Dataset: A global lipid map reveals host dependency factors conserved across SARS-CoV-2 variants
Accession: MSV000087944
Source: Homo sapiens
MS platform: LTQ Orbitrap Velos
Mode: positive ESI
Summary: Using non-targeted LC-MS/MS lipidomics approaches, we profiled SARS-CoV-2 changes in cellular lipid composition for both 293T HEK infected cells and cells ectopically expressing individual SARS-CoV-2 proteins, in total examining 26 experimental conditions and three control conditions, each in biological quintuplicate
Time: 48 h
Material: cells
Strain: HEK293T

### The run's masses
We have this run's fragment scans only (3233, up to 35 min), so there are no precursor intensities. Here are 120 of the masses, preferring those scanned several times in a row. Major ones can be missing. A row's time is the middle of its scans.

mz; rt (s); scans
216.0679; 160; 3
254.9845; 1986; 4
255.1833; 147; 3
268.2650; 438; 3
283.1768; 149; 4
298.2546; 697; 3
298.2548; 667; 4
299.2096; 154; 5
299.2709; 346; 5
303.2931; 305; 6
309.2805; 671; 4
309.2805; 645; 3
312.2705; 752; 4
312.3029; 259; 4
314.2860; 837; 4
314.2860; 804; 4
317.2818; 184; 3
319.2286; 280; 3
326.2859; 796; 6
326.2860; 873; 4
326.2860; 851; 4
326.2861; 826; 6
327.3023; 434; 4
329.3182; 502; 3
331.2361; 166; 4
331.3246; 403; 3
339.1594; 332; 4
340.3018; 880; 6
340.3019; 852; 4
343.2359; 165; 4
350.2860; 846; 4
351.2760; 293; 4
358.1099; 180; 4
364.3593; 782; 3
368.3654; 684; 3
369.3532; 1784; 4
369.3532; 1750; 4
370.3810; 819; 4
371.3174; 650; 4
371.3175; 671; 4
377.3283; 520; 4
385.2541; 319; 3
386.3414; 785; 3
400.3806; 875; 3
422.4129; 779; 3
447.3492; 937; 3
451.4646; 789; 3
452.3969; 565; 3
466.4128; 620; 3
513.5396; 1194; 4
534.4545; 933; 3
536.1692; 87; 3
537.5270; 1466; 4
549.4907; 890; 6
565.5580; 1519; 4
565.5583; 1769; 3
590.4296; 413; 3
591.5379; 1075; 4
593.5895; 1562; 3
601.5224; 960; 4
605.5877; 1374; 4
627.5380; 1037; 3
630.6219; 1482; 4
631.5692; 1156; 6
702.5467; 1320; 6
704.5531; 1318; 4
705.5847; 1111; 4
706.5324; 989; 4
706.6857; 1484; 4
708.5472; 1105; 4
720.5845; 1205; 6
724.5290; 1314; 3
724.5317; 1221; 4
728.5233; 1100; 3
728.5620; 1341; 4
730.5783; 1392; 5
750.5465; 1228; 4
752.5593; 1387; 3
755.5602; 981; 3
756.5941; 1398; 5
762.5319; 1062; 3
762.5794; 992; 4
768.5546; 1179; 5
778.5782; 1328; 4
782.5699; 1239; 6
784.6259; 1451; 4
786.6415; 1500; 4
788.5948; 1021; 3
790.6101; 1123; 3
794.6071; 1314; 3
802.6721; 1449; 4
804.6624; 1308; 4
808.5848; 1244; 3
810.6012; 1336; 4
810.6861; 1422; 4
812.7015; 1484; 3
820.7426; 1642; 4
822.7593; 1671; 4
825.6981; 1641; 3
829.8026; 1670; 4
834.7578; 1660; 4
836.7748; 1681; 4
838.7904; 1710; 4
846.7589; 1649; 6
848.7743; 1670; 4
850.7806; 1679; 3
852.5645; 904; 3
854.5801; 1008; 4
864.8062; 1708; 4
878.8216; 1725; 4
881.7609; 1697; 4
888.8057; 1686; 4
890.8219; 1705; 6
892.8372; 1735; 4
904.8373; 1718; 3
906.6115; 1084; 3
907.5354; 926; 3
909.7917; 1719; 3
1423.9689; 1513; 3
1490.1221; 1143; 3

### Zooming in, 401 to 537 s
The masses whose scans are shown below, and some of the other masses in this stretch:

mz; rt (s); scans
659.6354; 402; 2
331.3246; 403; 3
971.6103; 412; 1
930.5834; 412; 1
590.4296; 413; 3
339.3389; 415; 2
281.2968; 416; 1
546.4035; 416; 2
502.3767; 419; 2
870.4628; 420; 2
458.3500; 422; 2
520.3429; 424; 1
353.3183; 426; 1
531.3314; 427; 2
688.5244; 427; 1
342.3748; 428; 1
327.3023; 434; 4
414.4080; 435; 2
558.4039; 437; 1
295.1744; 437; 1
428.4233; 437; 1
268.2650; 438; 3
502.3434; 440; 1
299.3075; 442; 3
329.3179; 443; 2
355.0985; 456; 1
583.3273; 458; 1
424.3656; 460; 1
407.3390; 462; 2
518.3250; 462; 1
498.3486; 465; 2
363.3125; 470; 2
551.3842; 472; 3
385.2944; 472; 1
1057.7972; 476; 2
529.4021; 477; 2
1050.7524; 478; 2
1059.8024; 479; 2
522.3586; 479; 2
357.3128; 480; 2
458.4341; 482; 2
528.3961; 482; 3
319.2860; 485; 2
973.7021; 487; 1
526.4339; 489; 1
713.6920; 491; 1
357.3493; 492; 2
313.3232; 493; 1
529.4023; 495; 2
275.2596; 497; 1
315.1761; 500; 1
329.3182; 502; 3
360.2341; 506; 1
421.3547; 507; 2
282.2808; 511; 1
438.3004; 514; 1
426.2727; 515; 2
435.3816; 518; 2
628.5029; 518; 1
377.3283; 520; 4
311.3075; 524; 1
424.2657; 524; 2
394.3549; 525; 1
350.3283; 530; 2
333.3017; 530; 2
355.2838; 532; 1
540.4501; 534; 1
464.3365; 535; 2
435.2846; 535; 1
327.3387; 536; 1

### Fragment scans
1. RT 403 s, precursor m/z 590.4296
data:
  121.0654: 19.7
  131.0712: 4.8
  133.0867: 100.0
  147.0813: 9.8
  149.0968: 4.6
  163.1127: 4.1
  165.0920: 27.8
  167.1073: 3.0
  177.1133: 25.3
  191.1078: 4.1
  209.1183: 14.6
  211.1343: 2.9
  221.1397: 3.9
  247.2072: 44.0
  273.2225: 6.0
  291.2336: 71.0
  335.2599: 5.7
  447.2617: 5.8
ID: [M+NH4]+ of C31H56O9; a weak lead is CCCCCCCCCc1ccc(OCCOCCOCCOCCOCCOCCOCCOCCO)cc1 or something close to it.
Structure candidates for C31H56O9 [M+NH4]+, most likely first:
- CCCCCCCCCc1ccc(OCCOCCOCCOCCOCCOCCOCCOCCO)cc1: 32%
- CCCCCCC(C)(C)c1ccc(OCCOCCOCCOCCOCCOCCOCCOCCO)cc1: 6%
- CCC(C)CCC(CC)c1ccc(OCCOCCOCCOCCOCCOCCOCCOCCO)cc1: 4%
- CCCCC(CCCC)c1ccc(OCCOCCOCCOCCOCCOCCOCCOCCO)cc1: 4%
- CCCCCC(C)(CC)c1ccc(OCCOCCOCCOCCOCCOCCOCCOCCO)cc1: 3%
- none of these: 51%
Peak formulas, by exact mass:
- m/z 121.0654 C8H9O+
- m/z 131.0712 C6H11O3+
- m/z 147.0813 C10H11O+
- m/z 149.0968 C10H13O+
- m/z 163.1127 C11H15O+
- m/z 165.0920 C10H13O2+
- m/z 191.1078 C12H15O2+
- m/z 209.1183 C12H17O3+
- m/z 247.2072 C17H27O+
- m/z 273.2225 C19H29O+
- m/z 291.2336 C19H31O2+
- m/z 447.2617 C22H39O9+ (C9H21N lost)

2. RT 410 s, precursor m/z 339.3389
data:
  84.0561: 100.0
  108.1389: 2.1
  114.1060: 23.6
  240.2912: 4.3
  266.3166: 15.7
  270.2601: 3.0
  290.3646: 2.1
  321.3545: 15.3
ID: Composition C21H43N2O+; not identified further. This scan alone may not settle the call.

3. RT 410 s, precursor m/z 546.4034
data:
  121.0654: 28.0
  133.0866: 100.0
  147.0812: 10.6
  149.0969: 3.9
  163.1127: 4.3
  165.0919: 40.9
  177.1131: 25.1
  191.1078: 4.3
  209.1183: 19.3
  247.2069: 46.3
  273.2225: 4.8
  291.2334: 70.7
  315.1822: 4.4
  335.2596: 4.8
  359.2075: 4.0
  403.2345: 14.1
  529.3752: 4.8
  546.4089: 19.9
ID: [M+NH4]+ of C29H52O8; a weak lead is CCCCCCCCCc1ccc(OCCOCCOCCOCCOCCOCCOCCO)cc1 or something close to it.
Structure candidates for C29H52O8 [M+NH4]+, most likely first:
- CCCCCCCCCc1ccc(OCCOCCOCCOCCOCCOCCOCCO)cc1: 21%
- CCCCCCC(C)(C)c1ccc(OCCOCCOCCOCCOCCOCCOCCO)cc1: 17%
- none of these: 62%
Peak formulas, by exact mass:
- m/z 121.0654 C8H9O+
- m/z 147.0812 C10H11O+
- m/z 163.1127 C11H15O+
- m/z 165.0919 C10H13O2+
- m/z 191.1078 C12H15O2+
- m/z 209.1183 C12H17O3+
- m/z 247.2069 C17H27O+
- m/z 273.2225 C19H29O+
- m/z 291.2334 C19H31O2+
- m/z 315.1822 C16H27O6+
- m/z 403.2345 C20H35O8+ (C9H21N lost)
- m/z 529.3752 C29H53O8+ (NH3 lost)
- m/z 546.4089 precursor

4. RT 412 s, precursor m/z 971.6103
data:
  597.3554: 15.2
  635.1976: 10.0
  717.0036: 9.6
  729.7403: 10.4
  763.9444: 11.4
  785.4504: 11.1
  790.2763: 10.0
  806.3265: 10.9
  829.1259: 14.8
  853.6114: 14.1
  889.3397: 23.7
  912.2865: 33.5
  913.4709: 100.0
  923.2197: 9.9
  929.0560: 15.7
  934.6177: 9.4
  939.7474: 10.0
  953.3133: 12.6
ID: Best ion formula, uncertain: C50H87N2O16+. This ion alone may not settle the call. Some main peaks are unassigned, so the spectrum may be mixed.

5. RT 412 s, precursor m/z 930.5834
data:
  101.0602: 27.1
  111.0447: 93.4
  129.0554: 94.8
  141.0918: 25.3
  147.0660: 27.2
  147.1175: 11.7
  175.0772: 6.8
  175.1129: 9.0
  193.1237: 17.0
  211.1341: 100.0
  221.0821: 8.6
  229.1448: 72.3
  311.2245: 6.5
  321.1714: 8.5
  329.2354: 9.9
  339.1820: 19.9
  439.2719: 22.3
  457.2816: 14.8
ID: Likely formula C48H80O16 ([M+NH4]+, ion C48H84NO16+).
Peak formulas, by exact mass:
- m/z 101.0602 C5H9O2+
- m/z 111.0447 C6H7O2+
- m/z 129.0554 C6H9O3+
- m/z 141.0918 C8H13O2+
- m/z 147.0660 C6H11O4+
- m/z 147.1175 C11H15+
- m/z 175.0772 C11H11O2+
- m/z 175.1129 C12H15O+
- m/z 193.1237 C12H17O2+
- m/z 211.1341 C12H19O3+
- m/z 221.0821 C12H13O4+
- m/z 229.1448 C12H21O4+
- m/z 311.2245 C18H31O4+
- m/z 321.1714 C18H25O5+
- m/z 329.2354 C18H33O5+
- m/z 339.1820 C18H27O6+
- m/z 439.2719 C24H39O7+
- m/z 457.2816 C24H41O8+

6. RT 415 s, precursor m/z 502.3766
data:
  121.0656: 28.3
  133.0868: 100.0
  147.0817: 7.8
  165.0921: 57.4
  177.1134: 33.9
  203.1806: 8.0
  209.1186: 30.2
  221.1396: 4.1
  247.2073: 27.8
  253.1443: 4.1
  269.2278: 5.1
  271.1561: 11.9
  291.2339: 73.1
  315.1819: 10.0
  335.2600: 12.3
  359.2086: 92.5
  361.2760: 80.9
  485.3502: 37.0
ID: [M+NH4]+ of C27H48O7; a weak lead is CCCCCCCCCc1ccc(OCCOCCOCCOCCOCCOCCO)cc1 or something close to it.
Structure candidates for C27H48O7 [M+NH4]+, most likely first:
- CCCCCCCCCc1ccc(OCCOCCOCCOCCOCCOCCO)cc1: 21%
- CCCCCCC(C)(C)c1ccc(OCCOCCOCCOCCOCCOCCO)cc1: 9%
- none of these: 70%
Peak formulas, by exact mass:
- m/z 121.0656 C8H9O+
- m/z 147.0817 C10H11O+
- m/z 165.0921 C10H13O2+
- m/z 203.1806 C15H23+
- m/z 209.1186 C12H17O3+
- m/z 247.2073 C17H27O+
- m/z 253.1443 C14H21O4+
- m/z 269.2278 C20H29+
- m/z 271.1561 C14H23O5+
- m/z 315.1819 C16H27O6+ (C11H25NO lost)
- m/z 359.2086 C18H31O7+ (C9H21N lost)
- m/z 485.3502 C27H49O7+ (NH3 lost)

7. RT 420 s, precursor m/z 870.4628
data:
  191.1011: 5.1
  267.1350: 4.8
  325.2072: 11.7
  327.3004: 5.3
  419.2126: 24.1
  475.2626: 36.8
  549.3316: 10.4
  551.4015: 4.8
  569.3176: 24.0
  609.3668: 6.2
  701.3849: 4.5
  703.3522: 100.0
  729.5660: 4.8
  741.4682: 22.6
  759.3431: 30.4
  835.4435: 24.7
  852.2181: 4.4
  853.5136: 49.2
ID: Best ion formula, uncertain: C54H64NO9+. This scan alone may not settle the call.
Peak formulas, by exact mass:
- m/z 419.2126 C26H29NO4+•
- m/z 549.3316 C30H47NO8+•
- m/z 569.3176 C36H43NO5+•
- m/z 703.3522 C44H49NO7+•
- m/z 759.3431 C46H49NO9+•

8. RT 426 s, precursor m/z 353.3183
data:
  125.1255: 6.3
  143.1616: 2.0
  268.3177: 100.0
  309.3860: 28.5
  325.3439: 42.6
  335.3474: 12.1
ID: Best ion formula, uncertain: C21H41N2O2+. This scan alone may not settle the call. Some main peaks are unassigned, so the spectrum may be mixed.

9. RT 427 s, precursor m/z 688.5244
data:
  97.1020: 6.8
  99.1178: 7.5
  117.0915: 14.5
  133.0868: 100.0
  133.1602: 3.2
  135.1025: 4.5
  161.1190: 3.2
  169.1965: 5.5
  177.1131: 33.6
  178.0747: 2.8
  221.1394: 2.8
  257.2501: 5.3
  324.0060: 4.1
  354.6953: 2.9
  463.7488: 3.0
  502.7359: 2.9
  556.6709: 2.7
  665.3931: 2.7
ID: [M+NH4]+ of C34H70O12; a weak lead is CCCCCCCCCCCCOCCOCCOCCOCCOCCOCCOCCOCCOCCOCCOCCO or something close to it. Class: Organooxygen compounds.
Peak formulas, by exact mass:
- m/z 97.1020 C7H13+
- m/z 99.1178 C7H15+
- m/z 117.0915 C6H13O2+
- m/z 133.0868 C6H13O3+
- m/z 135.1025 C6H15O3+
- m/z 169.1965 C12H25+
- m/z 177.1131 C8H17O4+

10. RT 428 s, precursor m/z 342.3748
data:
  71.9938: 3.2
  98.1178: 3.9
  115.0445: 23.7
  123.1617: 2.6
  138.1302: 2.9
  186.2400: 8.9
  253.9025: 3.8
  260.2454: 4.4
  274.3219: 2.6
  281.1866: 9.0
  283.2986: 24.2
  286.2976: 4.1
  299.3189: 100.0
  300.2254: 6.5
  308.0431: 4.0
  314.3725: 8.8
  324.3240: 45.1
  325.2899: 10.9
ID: Best ion formula, uncertain: C22H48NO+.

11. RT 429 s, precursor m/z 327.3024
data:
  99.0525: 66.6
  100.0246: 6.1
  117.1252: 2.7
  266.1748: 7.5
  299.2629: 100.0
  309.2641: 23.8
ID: Best ion formula, uncertain: C19H39N2O2+. Some main peaks are unassigned, so the spectrum may be mixed.

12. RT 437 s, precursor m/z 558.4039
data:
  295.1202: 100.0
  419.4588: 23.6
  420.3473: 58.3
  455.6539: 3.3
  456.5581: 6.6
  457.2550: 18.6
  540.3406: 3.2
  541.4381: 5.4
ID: Formula candidates: C30H56NO8+, score 0.16. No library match.

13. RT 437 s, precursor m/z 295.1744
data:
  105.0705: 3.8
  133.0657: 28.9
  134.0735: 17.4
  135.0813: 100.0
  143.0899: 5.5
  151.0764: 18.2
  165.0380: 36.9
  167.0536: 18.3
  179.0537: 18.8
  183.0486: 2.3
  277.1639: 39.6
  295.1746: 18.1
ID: Best ion formula, uncertain: C17H27O2S+.
Peak formulas, by exact mass:
- m/z 133.0657 C9H9O+ (C8H18OS lost)
- m/z 134.0735 C9H10O+•
- m/z 135.0813 C9H11O+ (C8H16OS lost)
- m/z 143.0899 C8H15S+ (C9H12O2 lost)
- m/z 151.0764 C9H11O2+ (C8H16S lost)
- m/z 165.0380 C9H9OS+ (C8H18O lost)
- m/z 167.0536 C9H11OS+ (C8H16O lost)
- m/z 179.0537 C10H11OS+ (C7H16O lost)
- m/z 277.1639 C17H25OS+ (H2O lost)
- m/z 295.1746 precursor

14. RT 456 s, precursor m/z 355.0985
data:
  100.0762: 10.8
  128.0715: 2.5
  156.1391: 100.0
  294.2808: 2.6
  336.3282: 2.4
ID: Low-mass fragments fit 100.0762 C5H10NO+. Formula candidates: C17H21Cl2N2O2+, score 0.14. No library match.

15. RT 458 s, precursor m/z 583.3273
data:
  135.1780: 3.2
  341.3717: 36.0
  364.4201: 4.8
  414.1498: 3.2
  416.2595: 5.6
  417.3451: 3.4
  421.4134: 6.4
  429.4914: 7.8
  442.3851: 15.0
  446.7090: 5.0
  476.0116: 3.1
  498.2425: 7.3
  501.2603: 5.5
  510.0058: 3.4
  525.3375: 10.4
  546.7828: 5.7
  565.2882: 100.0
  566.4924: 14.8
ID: Best ion formula, uncertain: C32H48NaO8+. Some main peaks are unassigned, so the spectrum may be mixed.

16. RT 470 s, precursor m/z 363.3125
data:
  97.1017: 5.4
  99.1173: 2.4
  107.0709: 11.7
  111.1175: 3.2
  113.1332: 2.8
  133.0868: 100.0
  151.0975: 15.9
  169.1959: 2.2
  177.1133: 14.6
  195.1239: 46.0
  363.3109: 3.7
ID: C20H42O5, seen as [M+H]+. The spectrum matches 3,6,9,12-Tetraoxatetracosan-1-ol, C(COCCOCCOCCCCCCCCCCCC)OCCO (MSI level 2). Chain, branch and double-bond positions are not determined.
Peak formulas, by exact mass:
- m/z 151.0975 C6H15O4+
- m/z 169.1959 C12H25+ (C8H18O5 lost)
- m/z 195.1239 C8H19O5+ (C12H24 lost)
- m/z 363.3109 precursor

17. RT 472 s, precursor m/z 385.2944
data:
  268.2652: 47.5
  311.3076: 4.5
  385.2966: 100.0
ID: Appears at about the same time as scan 16, and together they fit one molecule, C20H42O5, as [M+H]+ there and [M+Na]+ here. That would make the ion C20H42NaO5+.

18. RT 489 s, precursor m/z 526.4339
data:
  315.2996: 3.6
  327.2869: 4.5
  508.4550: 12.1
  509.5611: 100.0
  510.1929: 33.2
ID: Composition C27H60NO8+; not identified further. This scan alone may not settle the call. Some main peaks are unassigned, so the spectrum may be mixed.

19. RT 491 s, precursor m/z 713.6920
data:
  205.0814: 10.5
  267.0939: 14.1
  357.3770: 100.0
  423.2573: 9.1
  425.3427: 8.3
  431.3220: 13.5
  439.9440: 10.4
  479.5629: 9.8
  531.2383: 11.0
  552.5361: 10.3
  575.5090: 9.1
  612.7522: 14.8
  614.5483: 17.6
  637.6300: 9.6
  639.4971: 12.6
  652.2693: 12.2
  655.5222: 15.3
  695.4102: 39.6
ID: Best ion formula, uncertain: C42H89N4O4+. This ion alone may not settle the call. Some main peaks are unassigned, so the spectrum may be mixed.

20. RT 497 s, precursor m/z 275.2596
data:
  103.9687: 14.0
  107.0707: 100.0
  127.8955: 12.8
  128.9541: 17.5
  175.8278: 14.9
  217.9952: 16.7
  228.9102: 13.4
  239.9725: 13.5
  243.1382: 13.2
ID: Best ion formula, uncertain: C16H35O3+. This scan alone may not settle the call.

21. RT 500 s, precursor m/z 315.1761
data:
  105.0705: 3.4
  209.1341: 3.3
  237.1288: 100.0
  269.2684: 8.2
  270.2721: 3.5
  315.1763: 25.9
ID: Likely formula C23H22O ([M+H]+, ion C23H23O+).
Peak formulas, by exact mass:
- m/z 237.1288 C17H17O+ (C6H6 lost)
- m/z 315.1763 precursor

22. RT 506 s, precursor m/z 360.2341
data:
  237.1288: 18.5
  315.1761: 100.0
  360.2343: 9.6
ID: Best ion formula, uncertain: C25H30NO+.
Peak formulas, by exact mass:
- m/z 237.1288 C17H17O+ (C8H13N lost)
- m/z 315.1761 C23H23O+ (C2H7N lost)
- m/z 360.2343 precursor

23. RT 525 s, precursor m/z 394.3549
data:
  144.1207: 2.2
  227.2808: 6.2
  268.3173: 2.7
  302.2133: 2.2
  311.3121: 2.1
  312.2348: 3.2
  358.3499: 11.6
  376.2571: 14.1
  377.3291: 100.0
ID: Likely formula C21H44O5 ([M+NH4]+, ion C21H48NO5+). This scan alone may not settle the call.
Structure candidates for C21H44O5 [M+NH4]+, most likely first:
- 2-[2-[2-(2-tridecoxyethoxy)ethoxy]ethoxy]ethanol, CCCCCCCCCCCCCOCCOCCOCCOCCO: 21%
- 2-[2-[2-[2-(11-methyldodecoxy)ethoxy]ethoxy]ethoxy]ethanol, CC(C)CCCCCCCCCCOCCOCCOCCOCCO: 3%
- none of these: 76%
Peak formulas, by exact mass:
- m/z 377.3291 C21H45O5+ (NH3 lost)

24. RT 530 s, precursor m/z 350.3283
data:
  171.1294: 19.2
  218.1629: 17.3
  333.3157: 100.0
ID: Best ion formula, uncertain: C19H44NO4+. This ion alone may not settle the call. Some main peaks are unassigned, so the spectrum may be mixed.

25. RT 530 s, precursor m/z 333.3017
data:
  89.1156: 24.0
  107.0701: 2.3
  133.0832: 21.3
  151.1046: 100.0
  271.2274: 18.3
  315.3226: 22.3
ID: Composition C19H41O4+; not identified further. This scan alone may not settle the call. Some main peaks are unassigned, so the spectrum may be mixed.

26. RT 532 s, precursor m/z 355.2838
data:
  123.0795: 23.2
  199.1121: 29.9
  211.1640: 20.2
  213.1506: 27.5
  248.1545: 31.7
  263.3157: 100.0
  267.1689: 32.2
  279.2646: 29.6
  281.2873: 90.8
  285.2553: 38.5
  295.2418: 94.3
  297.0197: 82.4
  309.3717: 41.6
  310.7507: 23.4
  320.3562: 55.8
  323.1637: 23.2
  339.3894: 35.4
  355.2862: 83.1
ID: Composition C19H40NaO4+; not identified further. This ion alone may not settle the call.

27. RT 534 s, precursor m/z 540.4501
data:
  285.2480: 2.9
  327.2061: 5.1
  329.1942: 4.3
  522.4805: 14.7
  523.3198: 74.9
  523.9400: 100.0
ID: Composition C28H62NO8+; not identified further. This scan alone may not settle the call. Some main peaks are unassigned, so the spectrum may be mixed.

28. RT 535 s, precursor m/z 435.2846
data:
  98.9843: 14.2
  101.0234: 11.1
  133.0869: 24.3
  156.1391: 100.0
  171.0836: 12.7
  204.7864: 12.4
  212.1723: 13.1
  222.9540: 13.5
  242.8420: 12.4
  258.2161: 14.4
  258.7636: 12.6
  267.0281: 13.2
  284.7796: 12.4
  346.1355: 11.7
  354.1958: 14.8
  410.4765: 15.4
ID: Low-mass fragments fit 156.1391 C9H18NO+, 133.0869 C6H13O3+, 101.0234 C4H5O3+. No confident formula. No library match.

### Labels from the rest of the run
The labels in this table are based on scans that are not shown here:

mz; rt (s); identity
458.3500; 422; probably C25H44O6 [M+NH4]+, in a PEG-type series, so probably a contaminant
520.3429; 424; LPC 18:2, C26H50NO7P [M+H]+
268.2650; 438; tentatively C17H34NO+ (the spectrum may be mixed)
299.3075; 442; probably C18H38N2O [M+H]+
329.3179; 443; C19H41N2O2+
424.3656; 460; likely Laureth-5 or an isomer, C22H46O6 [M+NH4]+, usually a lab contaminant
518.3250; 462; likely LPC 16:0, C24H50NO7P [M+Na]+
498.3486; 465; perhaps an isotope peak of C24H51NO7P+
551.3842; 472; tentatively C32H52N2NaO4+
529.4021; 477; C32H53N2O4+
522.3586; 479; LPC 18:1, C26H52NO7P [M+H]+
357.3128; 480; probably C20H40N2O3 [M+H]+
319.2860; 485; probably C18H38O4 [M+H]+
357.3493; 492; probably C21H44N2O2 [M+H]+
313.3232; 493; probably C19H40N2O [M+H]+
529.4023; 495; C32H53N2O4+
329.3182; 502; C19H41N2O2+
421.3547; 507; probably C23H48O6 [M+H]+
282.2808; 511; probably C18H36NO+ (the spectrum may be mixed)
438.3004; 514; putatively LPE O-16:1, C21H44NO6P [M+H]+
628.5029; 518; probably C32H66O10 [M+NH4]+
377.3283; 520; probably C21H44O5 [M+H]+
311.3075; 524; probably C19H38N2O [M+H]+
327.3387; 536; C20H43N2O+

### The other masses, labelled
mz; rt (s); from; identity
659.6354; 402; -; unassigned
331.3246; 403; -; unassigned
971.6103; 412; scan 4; tentatively C50H87N2O16+ (the spectrum may be mixed)
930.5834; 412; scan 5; probably C48H80O16 [M+NH4]+
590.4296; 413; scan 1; tentatively CCCCCCCCCc1ccc(OCCOCCOCCOCCOCCOCCOCCOCCO)cc1 or an isomer, C31H56O9 [M+NH4]+, usually a lab contaminant
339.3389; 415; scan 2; probably C21H43N2O+
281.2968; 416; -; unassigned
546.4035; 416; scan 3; tentatively CCCCCCCCCc1ccc(OCCOCCOCCOCCOCCOCCOCCO)cc1 or an isomer, C29H52O8 [M+NH4]+, usually a lab contaminant
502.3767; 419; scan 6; tentatively CCCCCCCCCc1ccc(OCCOCCOCCOCCOCCOCCO)cc1 or an isomer, C27H48O7 [M+NH4]+, usually a lab contaminant
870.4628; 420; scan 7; tentatively C54H64NO9+
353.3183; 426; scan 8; tentatively C21H41N2O2+ (the spectrum may be mixed)
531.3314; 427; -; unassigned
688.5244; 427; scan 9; tentatively CCCCCCCCCCCCOCCOCCOCCOCCOCCOCCOCCOCCOCCOCCOCCO or an isomer, C34H70O12 [M+NH4]+, usually a lab contaminant
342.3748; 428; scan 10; tentatively C22H48NO+
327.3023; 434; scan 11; tentatively C19H39N2O2+ (the spectrum may be mixed)
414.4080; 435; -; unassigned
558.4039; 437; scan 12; unassigned
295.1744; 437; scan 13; tentatively C17H27O2S+
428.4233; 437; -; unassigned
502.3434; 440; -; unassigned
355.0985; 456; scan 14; unassigned
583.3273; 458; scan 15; tentatively C32H48NaO8+ (the spectrum may be mixed)
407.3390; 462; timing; probably [M+H]+ of the molecule that gives 424.3656 (likely Laureth-5 or an isomer), usually a lab contaminant
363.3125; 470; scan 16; putatively 3,6,9,12-Tetraoxatetracosan-1-ol or an isomer, C20H42O5 [M+H]+, usually a lab contaminant
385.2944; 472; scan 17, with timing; probably [M+Na]+ of the molecule that gives 363.3125 (putatively 3,6,9,12-Tetraoxatetracosan-1-ol or an isomer), usually a lab contaminant
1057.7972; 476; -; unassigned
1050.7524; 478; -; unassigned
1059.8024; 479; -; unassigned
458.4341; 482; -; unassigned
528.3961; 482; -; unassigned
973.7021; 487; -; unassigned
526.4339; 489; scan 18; probably C27H60NO8+ (the spectrum may be mixed), in a PEG-type series, so probably a contaminant
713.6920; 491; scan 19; tentatively C42H89N4O4+ (the spectrum may be mixed)
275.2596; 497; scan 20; tentatively C16H35O3+
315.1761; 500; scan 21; probably C23H22O [M+H]+
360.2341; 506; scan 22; tentatively C25H30NO+
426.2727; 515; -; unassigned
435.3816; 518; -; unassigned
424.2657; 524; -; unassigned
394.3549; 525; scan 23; probably C21H44O5 [M+NH4]+, in a PEG-type series, so probably a contaminant
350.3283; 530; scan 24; tentatively C19H44NO4+ (the spectrum may be mixed), in a PEG-type series, so probably a contaminant
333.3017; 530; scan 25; probably C19H41O4+ (the spectrum may be mixed)
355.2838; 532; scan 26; probably C19H40NaO4+
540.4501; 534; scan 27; probably C28H62NO8+ (the spectrum may be mixed)
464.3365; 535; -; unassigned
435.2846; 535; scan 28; unassigned

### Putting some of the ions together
- At 460 s, 2 masses probably come from one molecule, likely Laureth-5 or an isomer (C22H46O6), usually a lab contaminant: 424.3656 [M+NH4]+ and 407.3390 [M+H]+.
- At 470 s, 2 masses probably come from one molecule, putatively 3,6,9,12-Tetraoxatetracosan-1-ol or an isomer (C20H42O5), usually a lab contaminant: 363.3125 [M+H]+ and 385.2944 [M+Na]+.